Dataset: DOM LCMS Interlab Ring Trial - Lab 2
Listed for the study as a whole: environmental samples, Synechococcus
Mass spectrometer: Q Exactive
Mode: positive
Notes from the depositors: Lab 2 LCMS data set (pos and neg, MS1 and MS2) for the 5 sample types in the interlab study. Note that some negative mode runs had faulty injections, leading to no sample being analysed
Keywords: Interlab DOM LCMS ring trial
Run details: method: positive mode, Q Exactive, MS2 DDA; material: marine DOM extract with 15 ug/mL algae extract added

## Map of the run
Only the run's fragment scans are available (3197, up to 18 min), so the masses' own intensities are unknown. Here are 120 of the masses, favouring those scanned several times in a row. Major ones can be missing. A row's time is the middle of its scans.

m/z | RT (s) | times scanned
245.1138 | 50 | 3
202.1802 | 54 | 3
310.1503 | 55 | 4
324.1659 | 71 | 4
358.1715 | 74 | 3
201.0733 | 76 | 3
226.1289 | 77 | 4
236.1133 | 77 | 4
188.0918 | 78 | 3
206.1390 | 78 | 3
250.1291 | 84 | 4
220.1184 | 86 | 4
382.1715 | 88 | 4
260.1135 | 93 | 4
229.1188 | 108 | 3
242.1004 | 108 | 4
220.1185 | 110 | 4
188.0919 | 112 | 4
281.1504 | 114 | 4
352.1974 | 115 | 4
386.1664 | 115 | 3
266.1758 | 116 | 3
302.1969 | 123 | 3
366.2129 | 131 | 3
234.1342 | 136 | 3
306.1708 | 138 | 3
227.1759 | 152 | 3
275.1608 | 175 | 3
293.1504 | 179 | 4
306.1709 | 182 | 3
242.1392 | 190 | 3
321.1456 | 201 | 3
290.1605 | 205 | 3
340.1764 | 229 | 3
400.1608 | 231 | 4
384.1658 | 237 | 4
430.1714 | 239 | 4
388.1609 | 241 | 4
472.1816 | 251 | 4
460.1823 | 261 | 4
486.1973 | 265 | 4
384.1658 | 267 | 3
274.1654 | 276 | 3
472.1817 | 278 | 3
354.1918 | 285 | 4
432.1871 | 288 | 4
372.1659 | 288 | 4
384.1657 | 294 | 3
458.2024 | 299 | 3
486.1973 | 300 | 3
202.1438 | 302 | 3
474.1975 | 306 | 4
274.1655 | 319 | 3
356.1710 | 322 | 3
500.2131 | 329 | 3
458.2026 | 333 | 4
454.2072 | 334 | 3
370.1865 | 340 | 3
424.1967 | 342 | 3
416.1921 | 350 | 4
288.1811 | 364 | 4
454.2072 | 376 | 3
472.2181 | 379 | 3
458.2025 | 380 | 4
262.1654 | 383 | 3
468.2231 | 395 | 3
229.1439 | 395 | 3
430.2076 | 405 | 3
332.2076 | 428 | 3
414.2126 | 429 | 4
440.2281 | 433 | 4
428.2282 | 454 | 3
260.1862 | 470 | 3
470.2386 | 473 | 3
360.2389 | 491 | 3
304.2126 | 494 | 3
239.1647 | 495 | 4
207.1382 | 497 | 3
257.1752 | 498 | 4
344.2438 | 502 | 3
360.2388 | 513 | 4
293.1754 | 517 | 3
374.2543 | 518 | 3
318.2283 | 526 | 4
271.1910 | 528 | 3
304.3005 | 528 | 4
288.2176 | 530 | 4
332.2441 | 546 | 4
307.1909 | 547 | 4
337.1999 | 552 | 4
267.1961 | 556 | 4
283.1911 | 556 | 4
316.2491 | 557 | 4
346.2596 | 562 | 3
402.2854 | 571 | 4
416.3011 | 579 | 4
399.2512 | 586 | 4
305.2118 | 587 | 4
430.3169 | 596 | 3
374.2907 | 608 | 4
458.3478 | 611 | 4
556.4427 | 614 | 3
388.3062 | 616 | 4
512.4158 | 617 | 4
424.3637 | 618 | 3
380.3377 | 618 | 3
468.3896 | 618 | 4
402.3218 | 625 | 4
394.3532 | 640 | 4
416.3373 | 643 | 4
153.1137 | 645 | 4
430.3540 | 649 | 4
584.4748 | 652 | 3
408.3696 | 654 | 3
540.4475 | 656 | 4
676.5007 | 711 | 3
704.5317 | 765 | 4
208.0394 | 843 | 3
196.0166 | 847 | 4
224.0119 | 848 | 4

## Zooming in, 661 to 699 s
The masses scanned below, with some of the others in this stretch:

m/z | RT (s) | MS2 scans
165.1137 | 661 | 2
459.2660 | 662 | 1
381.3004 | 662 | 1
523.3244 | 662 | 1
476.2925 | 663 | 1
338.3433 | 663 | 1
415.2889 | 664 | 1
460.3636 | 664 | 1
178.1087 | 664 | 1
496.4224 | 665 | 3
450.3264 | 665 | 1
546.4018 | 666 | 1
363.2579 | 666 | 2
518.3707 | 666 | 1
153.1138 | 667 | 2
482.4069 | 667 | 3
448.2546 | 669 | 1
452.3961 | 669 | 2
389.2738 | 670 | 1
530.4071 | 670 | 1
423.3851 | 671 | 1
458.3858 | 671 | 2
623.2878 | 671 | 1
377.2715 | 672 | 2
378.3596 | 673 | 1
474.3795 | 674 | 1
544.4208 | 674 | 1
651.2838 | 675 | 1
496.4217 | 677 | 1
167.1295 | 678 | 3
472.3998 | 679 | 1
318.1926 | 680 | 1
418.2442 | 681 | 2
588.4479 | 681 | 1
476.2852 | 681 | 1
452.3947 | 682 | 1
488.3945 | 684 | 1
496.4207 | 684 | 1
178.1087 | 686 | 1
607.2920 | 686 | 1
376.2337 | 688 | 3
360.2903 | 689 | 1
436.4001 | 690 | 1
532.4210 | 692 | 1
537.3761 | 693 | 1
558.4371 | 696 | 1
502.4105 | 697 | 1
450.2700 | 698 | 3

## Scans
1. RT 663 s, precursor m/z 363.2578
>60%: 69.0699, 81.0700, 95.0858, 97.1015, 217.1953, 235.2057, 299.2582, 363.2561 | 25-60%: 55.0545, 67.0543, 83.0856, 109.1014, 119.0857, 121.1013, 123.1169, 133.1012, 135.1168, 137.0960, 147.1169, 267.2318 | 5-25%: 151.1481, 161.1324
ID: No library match. Tentative formulas, best first: C19H39O4S+ 0.18. Fragments with one fitting formula: 161.1324 C12H17+, 151.1481 C11H19+, 147.1169 C11H15+, 135.1168 C10H15+, 133.1012 C10H13+, 123.1169 C9H15+, 119.0857 C9H11+, 109.1014 C8H13+, 97.1015 C7H13+, 95.0858 C7H11+, 83.0856 C6H11+, 81.0700 C6H9+, 69.0699 C5H9+, 67.0543 C5H7+, 55.0545 C4H7+.

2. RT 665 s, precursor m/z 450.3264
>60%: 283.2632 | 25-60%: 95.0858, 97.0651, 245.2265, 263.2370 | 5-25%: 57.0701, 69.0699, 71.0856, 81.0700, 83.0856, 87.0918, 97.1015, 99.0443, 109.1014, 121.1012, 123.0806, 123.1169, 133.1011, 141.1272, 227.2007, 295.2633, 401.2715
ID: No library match. No confident formula. Fragments with one fitting formula: 133.1011 C10H13+, 123.1169 C9H15+, 109.1014 C8H13+, 99.0443 C5H7O2+, 97.1015 C7H13+, 97.0651 C6H9O+, 95.0858 C7H11+, 87.0918 C4H11N2+, 83.0856 C6H11+, 81.0700 C6H9+, 71.0856 C5H11+, 69.0699 C5H9+, 57.0701 C4H9+.

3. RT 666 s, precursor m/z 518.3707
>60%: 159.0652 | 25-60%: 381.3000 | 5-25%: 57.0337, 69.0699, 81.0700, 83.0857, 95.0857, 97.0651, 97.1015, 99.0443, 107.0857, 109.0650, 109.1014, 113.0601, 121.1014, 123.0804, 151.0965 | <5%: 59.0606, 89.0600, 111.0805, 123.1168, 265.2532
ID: [M+NH4]+ of C27H48O8; a weak lead is 2,3-diacetyloxypropyl 9-acetyloxyoctadecanoate, CCCCCCCCCC(CCCCCCCC(=O)OCC(COC(C)=O)OC(C)=O)OC(C)=O or something close to it.
Peaks: 57.0337 C3H5O+; 69.0699 C5H9+; 81.0700 C6H9+; 83.0857 C6H11+; 95.0857 C7H11+; 97.0651 C6H9O+; 97.1015 C7H13+; 99.0443 C5H7O2+; 107.0857 C8H11+; 109.0650 C7H9O+; 109.1014 C8H13+; 111.0805 C7H11O+; 113.0601 C6H9O2+; 123.1168 C9H15+; 151.0965 C6H15O4+; 159.0652 C7H11O4+; 265.2532 C18H33O+; 381.3000 C23H41O4+ (loss of C4H11NO4)

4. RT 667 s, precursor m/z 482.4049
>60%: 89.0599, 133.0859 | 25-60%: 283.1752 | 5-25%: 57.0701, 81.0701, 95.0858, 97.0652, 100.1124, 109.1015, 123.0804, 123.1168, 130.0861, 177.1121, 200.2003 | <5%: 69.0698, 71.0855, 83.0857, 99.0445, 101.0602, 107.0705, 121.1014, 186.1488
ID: Likely formula C25H52O7 ([M+NH4]+, ion C25H56NO7+). Class: Organooxygen compounds. This scan alone may not settle the call.
Ranked candidates for C25H52O7 [M+NH4]+: CCCCCCCCCCCCCOCCOCCOCCOCCOCCOCCO 0.25; CCCCCCCCCCCC(C)OCCOCCOCCOCCOCCOCCO (in silico) 0.05; not listed 0.70
Peaks: 57.0701 C4H9+; 69.0698 C5H9+; 71.0855 C5H11+; 81.0701 C6H9+; 83.0857 C6H11+; 95.0858 C7H11+; 97.0652 C6H9O+; 99.0445 C5H7O2+; 101.0602 C5H9O2+; 107.0705 C4H11O3+; 109.1015 C8H13+; 123.1168 C9H15+; 200.2003 C12H26NO+; 283.1752 C12H27O7+ (loss of C13H29N)

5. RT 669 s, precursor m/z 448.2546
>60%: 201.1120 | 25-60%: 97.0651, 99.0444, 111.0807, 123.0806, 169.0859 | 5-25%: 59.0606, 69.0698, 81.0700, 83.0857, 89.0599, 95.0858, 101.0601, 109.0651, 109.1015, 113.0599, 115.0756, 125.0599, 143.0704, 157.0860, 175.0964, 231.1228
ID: Likely formula C21H34O9 ([M+NH4]+, ion C21H38NO9+).
Peaks: 69.0698 C5H9+; 81.0700 C6H9+; 83.0857 C6H11+; 89.0599 C4H9O2+; 95.0858 C7H11+; 97.0651 C6H9O+; 99.0444 C5H7O2+; 101.0601 C5H9O2+; 109.0651 C7H9O+; 109.1015 C8H13+; 111.0807 C7H11O+; 113.0599 C6H9O2+; 115.0756 C6H11O2+; 125.0599 C7H9O2+; 143.0704 C7H11O3+; 157.0860 C8H13O3+; 169.0859 C9H13O3+; 175.0964 C8H15O4+; 201.1120 C10H17O4+; 231.1228 C11H19O5+

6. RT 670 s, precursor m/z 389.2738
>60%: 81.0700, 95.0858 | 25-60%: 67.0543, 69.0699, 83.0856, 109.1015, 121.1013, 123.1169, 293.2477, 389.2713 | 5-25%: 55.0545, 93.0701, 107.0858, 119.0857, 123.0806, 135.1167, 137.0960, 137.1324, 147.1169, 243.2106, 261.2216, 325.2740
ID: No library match. Tentative formulas, best first: C21H41O4S+ 0.14. Fragments with one fitting formula: 147.1169 C11H15+, 137.1324 C10H17+, 135.1167 C10H15+, 123.1169 C9H15+, 119.0857 C9H11+, 109.1015 C8H13+, 107.0858 C8H11+, 95.0858 C7H11+, 93.0701 C7H9+, 83.0856 C6H11+, 81.0700 C6H9+, 69.0699 C5H9+, 67.0543 C5H7+, 55.0545 C4H7+.

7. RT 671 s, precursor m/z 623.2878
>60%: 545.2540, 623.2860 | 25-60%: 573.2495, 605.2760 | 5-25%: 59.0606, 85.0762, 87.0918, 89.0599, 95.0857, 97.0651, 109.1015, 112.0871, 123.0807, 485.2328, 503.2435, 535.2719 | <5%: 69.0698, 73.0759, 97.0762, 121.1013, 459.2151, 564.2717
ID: Ion formula probably C36H39N4O6+.
Peaks: 59.0606 C2H7N2+; 73.0759 C3H9N2+; 85.0762 C4H9N2+; 87.0918 C4H11N2+; 95.0857 C7H11+; 97.0651 C6H9O+; 97.0762 C5H9N2+; 109.1015 C8H13+; 112.0871 C5H10N3+; 535.2719 C33H35N4O3+ (loss of C3H4O3); 545.2540 C34H33N4O3+ (loss of C2H6O3); 573.2495 C35H33N4O4+; 605.2760 C36H37N4O5+ (loss of H2O); 623.2860 precursor

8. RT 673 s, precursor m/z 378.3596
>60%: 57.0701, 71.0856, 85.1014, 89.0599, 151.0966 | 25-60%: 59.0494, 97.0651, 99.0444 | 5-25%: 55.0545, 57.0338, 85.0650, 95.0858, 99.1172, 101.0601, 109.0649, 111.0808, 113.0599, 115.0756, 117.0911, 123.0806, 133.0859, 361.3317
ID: [M+NH4]+ of C21H44O4; a weak lead is 2-[2-(2-pentadecoxyethoxy)ethoxy]ethanol, CCCCCCCCCCCCCCCOCCOCCOCCO or something close to it. Class: Organooxygen compounds.
Ranked candidates for C21H44O4 [M+NH4]+: 2-[2-(2-pentadecoxyethoxy)ethoxy]ethanol, CCCCCCCCCCCCCCCOCCOCCOCCO 0.29; not listed 0.71
Peaks: 55.0545 C4H7+; 57.0338 C3H5O+; 57.0701 C4H9+; 59.0494 C3H7O+; 71.0856 C5H11+; 85.0650 C5H9O+; 85.1014 C6H13+; 95.0858 C7H11+; 97.0651 C6H9O+; 99.0444 C5H7O2+; 99.1172 C7H15+; 101.0601 C5H9O2+; 109.0649 C7H9O+; 111.0808 C7H11O+; 113.0599 C6H9O2+; 115.0756 C6H11O2+; 117.0911 C6H13O2+; 151.0966 C6H15O4+; 361.3317 C21H45O4+ (loss of NH3)

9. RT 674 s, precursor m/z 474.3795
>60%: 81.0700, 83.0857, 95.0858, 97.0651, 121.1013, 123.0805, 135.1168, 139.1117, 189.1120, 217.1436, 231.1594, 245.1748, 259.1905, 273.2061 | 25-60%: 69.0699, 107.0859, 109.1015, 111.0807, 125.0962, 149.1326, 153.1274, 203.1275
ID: Likely formula C26H48O6 ([M+NH4]+, ion C26H52NO6+).
Peaks: 69.0699 C5H9+; 81.0700 C6H9+; 83.0857 C6H11+; 95.0858 C7H11+; 97.0651 C6H9O+; 107.0859 C8H11+; 109.1015 C8H13+; 111.0807 C7H11O+; 125.0962 C8H13O+; 135.1168 C10H15+; 139.1117 C9H15O+; 149.1326 C11H17+; 153.1274 C10H17O+; 189.1120 C9H17O4+; 203.1275 C10H19O4+; 217.1436 C11H21O4+; 231.1594 C12H23O4+; 245.1748 C13H25O4+; 259.1905 C14H27O4+; 273.2061 C15H29O4+

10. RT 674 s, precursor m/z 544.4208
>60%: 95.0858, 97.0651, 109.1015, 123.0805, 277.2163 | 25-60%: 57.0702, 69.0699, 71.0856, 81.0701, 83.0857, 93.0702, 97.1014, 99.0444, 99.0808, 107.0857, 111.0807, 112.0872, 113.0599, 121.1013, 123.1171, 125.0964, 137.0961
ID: Ion formula probably C30H58NO7+. This scan alone may not settle the call.
Peaks: 57.0702 C4H9+; 69.0699 C5H9+; 71.0856 C5H11+; 81.0701 C6H9+; 83.0857 C6H11+; 93.0702 C7H9+; 95.0858 C7H11+; 97.0651 C6H9O+; 97.1014 C7H13+; 99.0444 C5H7O2+; 99.0808 C6H11O+; 107.0857 C8H11+; 109.1015 C8H13+; 111.0807 C7H11O+; 113.0599 C6H9O2+; 123.1171 C9H15+; 125.0964 C8H13O+; 137.0961 C9H13O+; 277.2163 C18H29O2+

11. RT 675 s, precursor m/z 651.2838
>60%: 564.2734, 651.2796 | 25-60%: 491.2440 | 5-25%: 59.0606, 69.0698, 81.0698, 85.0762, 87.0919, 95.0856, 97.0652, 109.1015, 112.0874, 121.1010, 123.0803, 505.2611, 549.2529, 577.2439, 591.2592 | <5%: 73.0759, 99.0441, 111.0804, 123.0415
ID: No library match. Tentative formulas, best first: C25H43N6O14+ 0.32. Fragments with one fitting formula: 109.1015 C8H13+, 97.0652 C6H9O+, 95.0856 C7H11+, 87.0919 C4H11N2+, 85.0762 C4H9N2+, 81.0698 C6H9+, 69.0698 C5H9+, 59.0606 C2H7N2+.

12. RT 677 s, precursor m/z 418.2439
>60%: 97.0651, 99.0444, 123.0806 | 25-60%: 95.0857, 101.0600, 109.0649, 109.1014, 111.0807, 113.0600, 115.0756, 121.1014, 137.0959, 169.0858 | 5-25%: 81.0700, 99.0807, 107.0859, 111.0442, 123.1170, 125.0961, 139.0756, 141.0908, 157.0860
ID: Ion formula probably C20H36NO8+.
Peaks: 81.0700 C6H9+; 95.0857 C7H11+; 97.0651 C6H9O+; 99.0444 C5H7O2+; 99.0807 C6H11O+; 101.0600 C5H9O2+; 107.0859 C8H11+; 109.0649 C7H9O+; 109.1014 C8H13+; 111.0442 C6H7O2+; 111.0807 C7H11O+; 113.0600 C6H9O2+; 115.0756 C6H11O2+; 123.1170 C9H15+; 125.0961 C8H13O+; 137.0959 C9H13O+; 139.0756 C8H11O2+; 141.0908 C8H13O2+; 157.0860 C8H13O3+; 169.0858 C9H13O3+

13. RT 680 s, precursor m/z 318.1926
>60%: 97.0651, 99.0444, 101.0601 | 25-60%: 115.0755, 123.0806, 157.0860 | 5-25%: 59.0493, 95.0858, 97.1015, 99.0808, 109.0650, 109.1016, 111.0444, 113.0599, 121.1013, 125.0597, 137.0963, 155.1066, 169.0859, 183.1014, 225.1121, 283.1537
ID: Likely formula C15H24O6 ([M+NH4]+, ion C15H28NO6+).
Peaks: 59.0493 C3H7O+; 95.0858 C7H11+; 97.0651 C6H9O+; 97.1015 C7H13+; 99.0444 C5H7O2+; 99.0808 C6H11O+; 101.0601 C5H9O2+; 109.0650 C7H9O+; 109.1016 C8H13+; 111.0444 C6H7O2+; 113.0599 C6H9O2+; 115.0755 C6H11O2+; 125.0597 C7H9O2+ (loss of C8H19NO4); 137.0963 C9H13O+ (loss of C6H15NO5); 155.1066 C9H15O2+ (loss of C6H13NO4); 157.0860 C8H13O3+ (loss of C7H15NO3); 169.0859 C9H13O3+ (loss of C6H15NO3); 183.1014 C10H15O3+ (loss of C5H13NO3); 225.1121 C12H17O4+; 283.1537 C15H23O5+ (loss of H2O + NH3)

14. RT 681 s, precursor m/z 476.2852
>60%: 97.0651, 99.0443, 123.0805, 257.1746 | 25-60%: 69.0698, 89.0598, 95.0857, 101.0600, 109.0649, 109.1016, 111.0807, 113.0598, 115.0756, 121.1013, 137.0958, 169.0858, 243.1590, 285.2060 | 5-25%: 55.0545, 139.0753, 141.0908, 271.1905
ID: Ion formula probably C23H42NO9+.
Peaks: 55.0545 C4H7+; 69.0698 C5H9+; 89.0598 C4H9O2+; 95.0857 C7H11+; 97.0651 C6H9O+; 99.0443 C5H7O2+; 101.0600 C5H9O2+; 109.0649 C7H9O+; 109.1016 C8H13+; 111.0807 C7H11O+; 113.0598 C6H9O2+; 115.0756 C6H11O2+; 137.0958 C9H13O+; 139.0753 C8H11O2+; 141.0908 C8H13O2+; 169.0858 C9H13O3+; 243.1590 C13H23O4+; 257.1746 C14H25O4+; 271.1905 C15H27O4+; 285.2060 C16H29O4+ (loss of C7H13NO5)

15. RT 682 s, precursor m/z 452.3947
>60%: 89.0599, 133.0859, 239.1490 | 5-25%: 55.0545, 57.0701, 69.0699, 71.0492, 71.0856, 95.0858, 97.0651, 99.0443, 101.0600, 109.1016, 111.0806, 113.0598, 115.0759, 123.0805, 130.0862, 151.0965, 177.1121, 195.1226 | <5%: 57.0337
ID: Likely formula C24H50O6 ([M+NH4]+, ion C24H54NO6+).
Peaks: 55.0545 C4H7+; 57.0337 C3H5O+; 57.0701 C4H9+; 69.0699 C5H9+; 71.0492 C4H7O+; 71.0856 C5H11+; 95.0858 C7H11+; 97.0651 C6H9O+; 99.0443 C5H7O2+; 101.0600 C5H9O2+; 109.1016 C8H13+; 111.0806 C7H11O+; 113.0598 C6H9O2+; 115.0759 C6H11O2+; 151.0965 C6H15O4+; 195.1226 C8H19O5+; 239.1490 C10H23O6+

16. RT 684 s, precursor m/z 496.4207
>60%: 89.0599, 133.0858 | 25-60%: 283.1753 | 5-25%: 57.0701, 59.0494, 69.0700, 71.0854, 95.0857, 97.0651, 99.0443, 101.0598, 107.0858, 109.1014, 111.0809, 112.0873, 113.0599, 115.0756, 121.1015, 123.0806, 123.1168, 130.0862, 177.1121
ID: Ion formula probably C26H58NO7+.
Ranked candidates for C26H54O7 [M+NH4]+: 3,6,9,12,15,18-Hexaoxadotriacontan-1-ol, CCCCCCCCCCCCCCOCCOCCOCCOCCOCCOCCO 0.41; not listed 0.59
Peaks: 57.0701 C4H9+; 59.0494 C3H7O+; 69.0700 C5H9+; 71.0854 C5H11+; 95.0857 C7H11+; 97.0651 C6H9O+; 99.0443 C5H7O2+; 101.0598 C5H9O2+; 107.0858 C8H11+; 109.1014 C8H13+; 111.0809 C7H11O+; 113.0599 C6H9O2+; 115.0756 C6H11O2+; 123.1168 C9H15+; 283.1753 C12H27O7+

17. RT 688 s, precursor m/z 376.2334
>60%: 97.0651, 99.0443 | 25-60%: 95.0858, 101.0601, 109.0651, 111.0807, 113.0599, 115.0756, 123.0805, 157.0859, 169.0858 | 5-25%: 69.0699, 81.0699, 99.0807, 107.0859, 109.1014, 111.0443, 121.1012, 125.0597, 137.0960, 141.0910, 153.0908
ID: Ion formula probably C18H34NO7+.
Ranked candidates for C18H30O7 [M+NH4]+: COC(=O)C=C(C)C(O)C1OCC(CC=CC(C)C(C)O)C(O)C1O 0.09; COC(=O)C=C(C)CC1OCC(O)(CC=CC(C)C(C)O)C(O)C1O 0.05; C=C(CC1OCC(CC2OC2C(C)C(C)O)C(O)C1O)C(C)C(=O)O 0.04; not listed 0.82
Peaks: 69.0699 C5H9+; 81.0699 C6H9+; 95.0858 C7H11+; 97.0651 C6H9O+; 99.0443 C5H7O2+; 99.0807 C6H11O+; 101.0601 C5H9O2+; 107.0859 C8H11+; 109.0651 C7H9O+; 109.1014 C8H13+; 111.0443 C6H7O2+; 111.0807 C7H11O+; 113.0599 C6H9O2+; 115.0756 C6H11O2+; 125.0597 C7H9O2+; 137.0960 C9H13O+; 141.0910 C8H13O2+; 153.0908 C9H13O2+; 157.0859 C8H13O3+; 169.0858 C9H13O3+

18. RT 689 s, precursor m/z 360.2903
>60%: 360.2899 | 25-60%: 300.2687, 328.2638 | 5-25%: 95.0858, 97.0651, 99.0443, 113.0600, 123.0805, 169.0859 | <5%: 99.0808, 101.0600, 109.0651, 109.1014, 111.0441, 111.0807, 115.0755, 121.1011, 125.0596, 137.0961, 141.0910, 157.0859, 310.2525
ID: Likely formula C23H37NO2 ([M+H]+, ion C23H38NO2+).
Peaks: 95.0858 C7H11+; 97.0651 C6H9O+; 99.0443 C5H7O2+; 99.0808 C6H11O+; 101.0600 C5H9O2+; 109.0651 C7H9O+; 109.1014 C8H13+; 111.0441 C6H7O2+; 111.0807 C7H11O+; 113.0600 C6H9O2+; 115.0755 C6H11O2+; 125.0596 C7H9O2+; 137.0961 C9H13O+; 141.0910 C8H13O2+; 300.2687 C21H34N+ (loss of C2H4O2); 310.2525 C22H32N+; 328.2638 C22H34NO+ (loss of CH4O); 360.2899 precursor

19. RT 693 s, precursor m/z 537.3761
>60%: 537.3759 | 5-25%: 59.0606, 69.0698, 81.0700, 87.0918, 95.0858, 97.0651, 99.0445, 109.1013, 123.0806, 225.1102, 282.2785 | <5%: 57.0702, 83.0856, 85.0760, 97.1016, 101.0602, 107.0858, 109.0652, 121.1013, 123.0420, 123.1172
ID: Ion formula probably C29H54NaO7+.
Peaks: 57.0702 C4H9+; 69.0698 C5H9+; 81.0700 C6H9+; 83.0856 C6H11+; 95.0858 C7H11+; 97.0651 C6H9O+; 97.1016 C7H13+; 99.0445 C5H7O2+; 101.0602 C5H9O2+; 107.0858 C8H11+; 109.0652 C7H9O+; 109.1013 C8H13+; 123.0420 C5H8NaO2+; 123.1172 C9H15+; 225.1102 C10H18NaO4+; 537.3759 precursor

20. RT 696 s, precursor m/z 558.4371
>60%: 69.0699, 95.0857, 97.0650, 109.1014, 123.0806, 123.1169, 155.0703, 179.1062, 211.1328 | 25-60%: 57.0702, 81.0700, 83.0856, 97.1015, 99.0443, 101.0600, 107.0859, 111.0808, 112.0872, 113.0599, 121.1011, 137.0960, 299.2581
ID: Ion formula probably C31H60NO7+. This scan alone may not settle the call.
Peaks: 57.0702 C4H9+; 69.0699 C5H9+; 81.0700 C6H9+; 83.0856 C6H11+; 95.0857 C7H11+; 97.0650 C6H9O+; 97.1015 C7H13+; 99.0443 C5H7O2+; 101.0600 C5H9O2+; 107.0859 C8H11+; 109.1014 C8H13+; 111.0808 C7H11O+; 113.0599 C6H9O2+; 123.1169 C9H15+; 137.0960 C9H13O+; 155.0703 C8H11O3+; 179.1062 C11H15O2+; 211.1328 C12H19O3+; 299.2581 C18H35O3+

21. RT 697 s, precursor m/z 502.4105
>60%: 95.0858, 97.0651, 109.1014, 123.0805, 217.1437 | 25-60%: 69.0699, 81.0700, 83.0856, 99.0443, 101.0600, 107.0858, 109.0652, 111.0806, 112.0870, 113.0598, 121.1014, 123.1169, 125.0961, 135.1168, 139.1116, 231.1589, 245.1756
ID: Ion formula probably C28H56NO6+.
Peaks: 69.0699 C5H9+; 81.0700 C6H9+; 83.0856 C6H11+; 95.0858 C7H11+; 97.0651 C6H9O+; 99.0443 C5H7O2+; 101.0600 C5H9O2+; 107.0858 C8H11+; 109.0652 C7H9O+; 109.1014 C8H13+; 111.0806 C7H11O+; 113.0598 C6H9O2+; 123.1169 C9H15+; 125.0961 C8H13O+; 135.1168 C10H15+; 139.1116 C9H15O+; 217.1437 C11H21O4+; 231.1589 C12H23O4+; 245.1756 C13H25O4+

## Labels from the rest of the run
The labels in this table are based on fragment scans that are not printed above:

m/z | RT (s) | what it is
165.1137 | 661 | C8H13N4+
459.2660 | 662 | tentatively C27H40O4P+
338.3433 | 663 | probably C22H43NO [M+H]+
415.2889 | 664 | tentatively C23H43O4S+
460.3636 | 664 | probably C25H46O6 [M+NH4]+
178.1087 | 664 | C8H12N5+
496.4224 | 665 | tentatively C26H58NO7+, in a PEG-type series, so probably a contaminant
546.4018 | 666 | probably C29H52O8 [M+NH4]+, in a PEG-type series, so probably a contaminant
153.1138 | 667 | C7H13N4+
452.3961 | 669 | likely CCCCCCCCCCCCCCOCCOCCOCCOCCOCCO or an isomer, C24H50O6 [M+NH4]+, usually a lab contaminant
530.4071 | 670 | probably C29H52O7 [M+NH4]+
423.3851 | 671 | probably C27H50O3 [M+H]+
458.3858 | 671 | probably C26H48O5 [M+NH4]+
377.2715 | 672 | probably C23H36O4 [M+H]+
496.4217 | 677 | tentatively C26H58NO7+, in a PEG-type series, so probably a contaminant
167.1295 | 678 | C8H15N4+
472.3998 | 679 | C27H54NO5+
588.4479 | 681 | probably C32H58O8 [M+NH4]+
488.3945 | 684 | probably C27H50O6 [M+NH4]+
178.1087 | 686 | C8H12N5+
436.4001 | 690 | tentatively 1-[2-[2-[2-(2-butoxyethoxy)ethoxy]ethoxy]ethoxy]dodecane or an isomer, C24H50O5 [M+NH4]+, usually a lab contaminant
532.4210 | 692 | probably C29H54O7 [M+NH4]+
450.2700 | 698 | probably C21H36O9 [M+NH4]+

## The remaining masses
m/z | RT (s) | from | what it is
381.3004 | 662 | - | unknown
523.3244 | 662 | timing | probably [M+Na]+ of the molecule that gives 518.3707 (C27H48O8)
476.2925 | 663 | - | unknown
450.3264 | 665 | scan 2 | unknown
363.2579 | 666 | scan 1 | unknown
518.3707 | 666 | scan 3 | tentatively 2,3-diacetyloxypropyl 9-acetyloxyoctadecanoate or an isomer, C27H48O8 [M+NH4]+
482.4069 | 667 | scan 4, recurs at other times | probably C25H52O7 [M+NH4]+ (perhaps background, or a peak's tail)
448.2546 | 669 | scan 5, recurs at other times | probably C21H34O9 [M+NH4]+ (perhaps background, or a peak's tail)
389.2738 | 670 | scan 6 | unknown
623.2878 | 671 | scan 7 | tentatively C36H39N4O6+
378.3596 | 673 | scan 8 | tentatively 2-[2-(2-pentadecoxyethoxy)ethoxy]ethanol or an isomer, C21H44O4 [M+NH4]+, usually a lab contaminant
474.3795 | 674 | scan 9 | probably C26H48O6 [M+NH4]+
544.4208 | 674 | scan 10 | tentatively C30H58NO7+
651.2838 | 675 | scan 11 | unknown
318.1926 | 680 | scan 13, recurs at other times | probably C15H24O6 [M+NH4]+ (perhaps background, or a peak's tail)
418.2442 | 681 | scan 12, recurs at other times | tentatively C20H36NO8+ (perhaps background, or a peak's tail)
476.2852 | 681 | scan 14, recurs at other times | tentatively C23H42NO9+ (perhaps background, or a peak's tail)
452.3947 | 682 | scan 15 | probably C24H50O6 [M+NH4]+, in a PEG-type series, so probably a contaminant
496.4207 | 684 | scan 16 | tentatively C26H58NO7+, in a PEG-type series, so probably a contaminant
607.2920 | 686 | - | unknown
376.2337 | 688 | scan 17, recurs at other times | tentatively C18H34NO7+ (perhaps background, or a peak's tail)
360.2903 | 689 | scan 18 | probably C23H37NO2 [M+H]+
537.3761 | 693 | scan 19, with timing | probably [M+Na]+ of the molecule that gives 532.4210 (C29H54O7)
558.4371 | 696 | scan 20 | tentatively C31H60NO7+
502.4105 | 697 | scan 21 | tentatively C28H56NO6+

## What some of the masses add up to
- At 666 s, 2 masses probably come from one molecule, tentatively 2,3-diacetyloxypropyl 9-acetyloxyoctadecanoate or an isomer (C27H48O8): 518.3707 [M+NH4]+ and 523.3244 [M+Na]+.
- At 692 s, 2 masses probably come from one molecule, C29H54O7: 532.4210 [M+NH4]+ and 537.3761 [M+Na]+.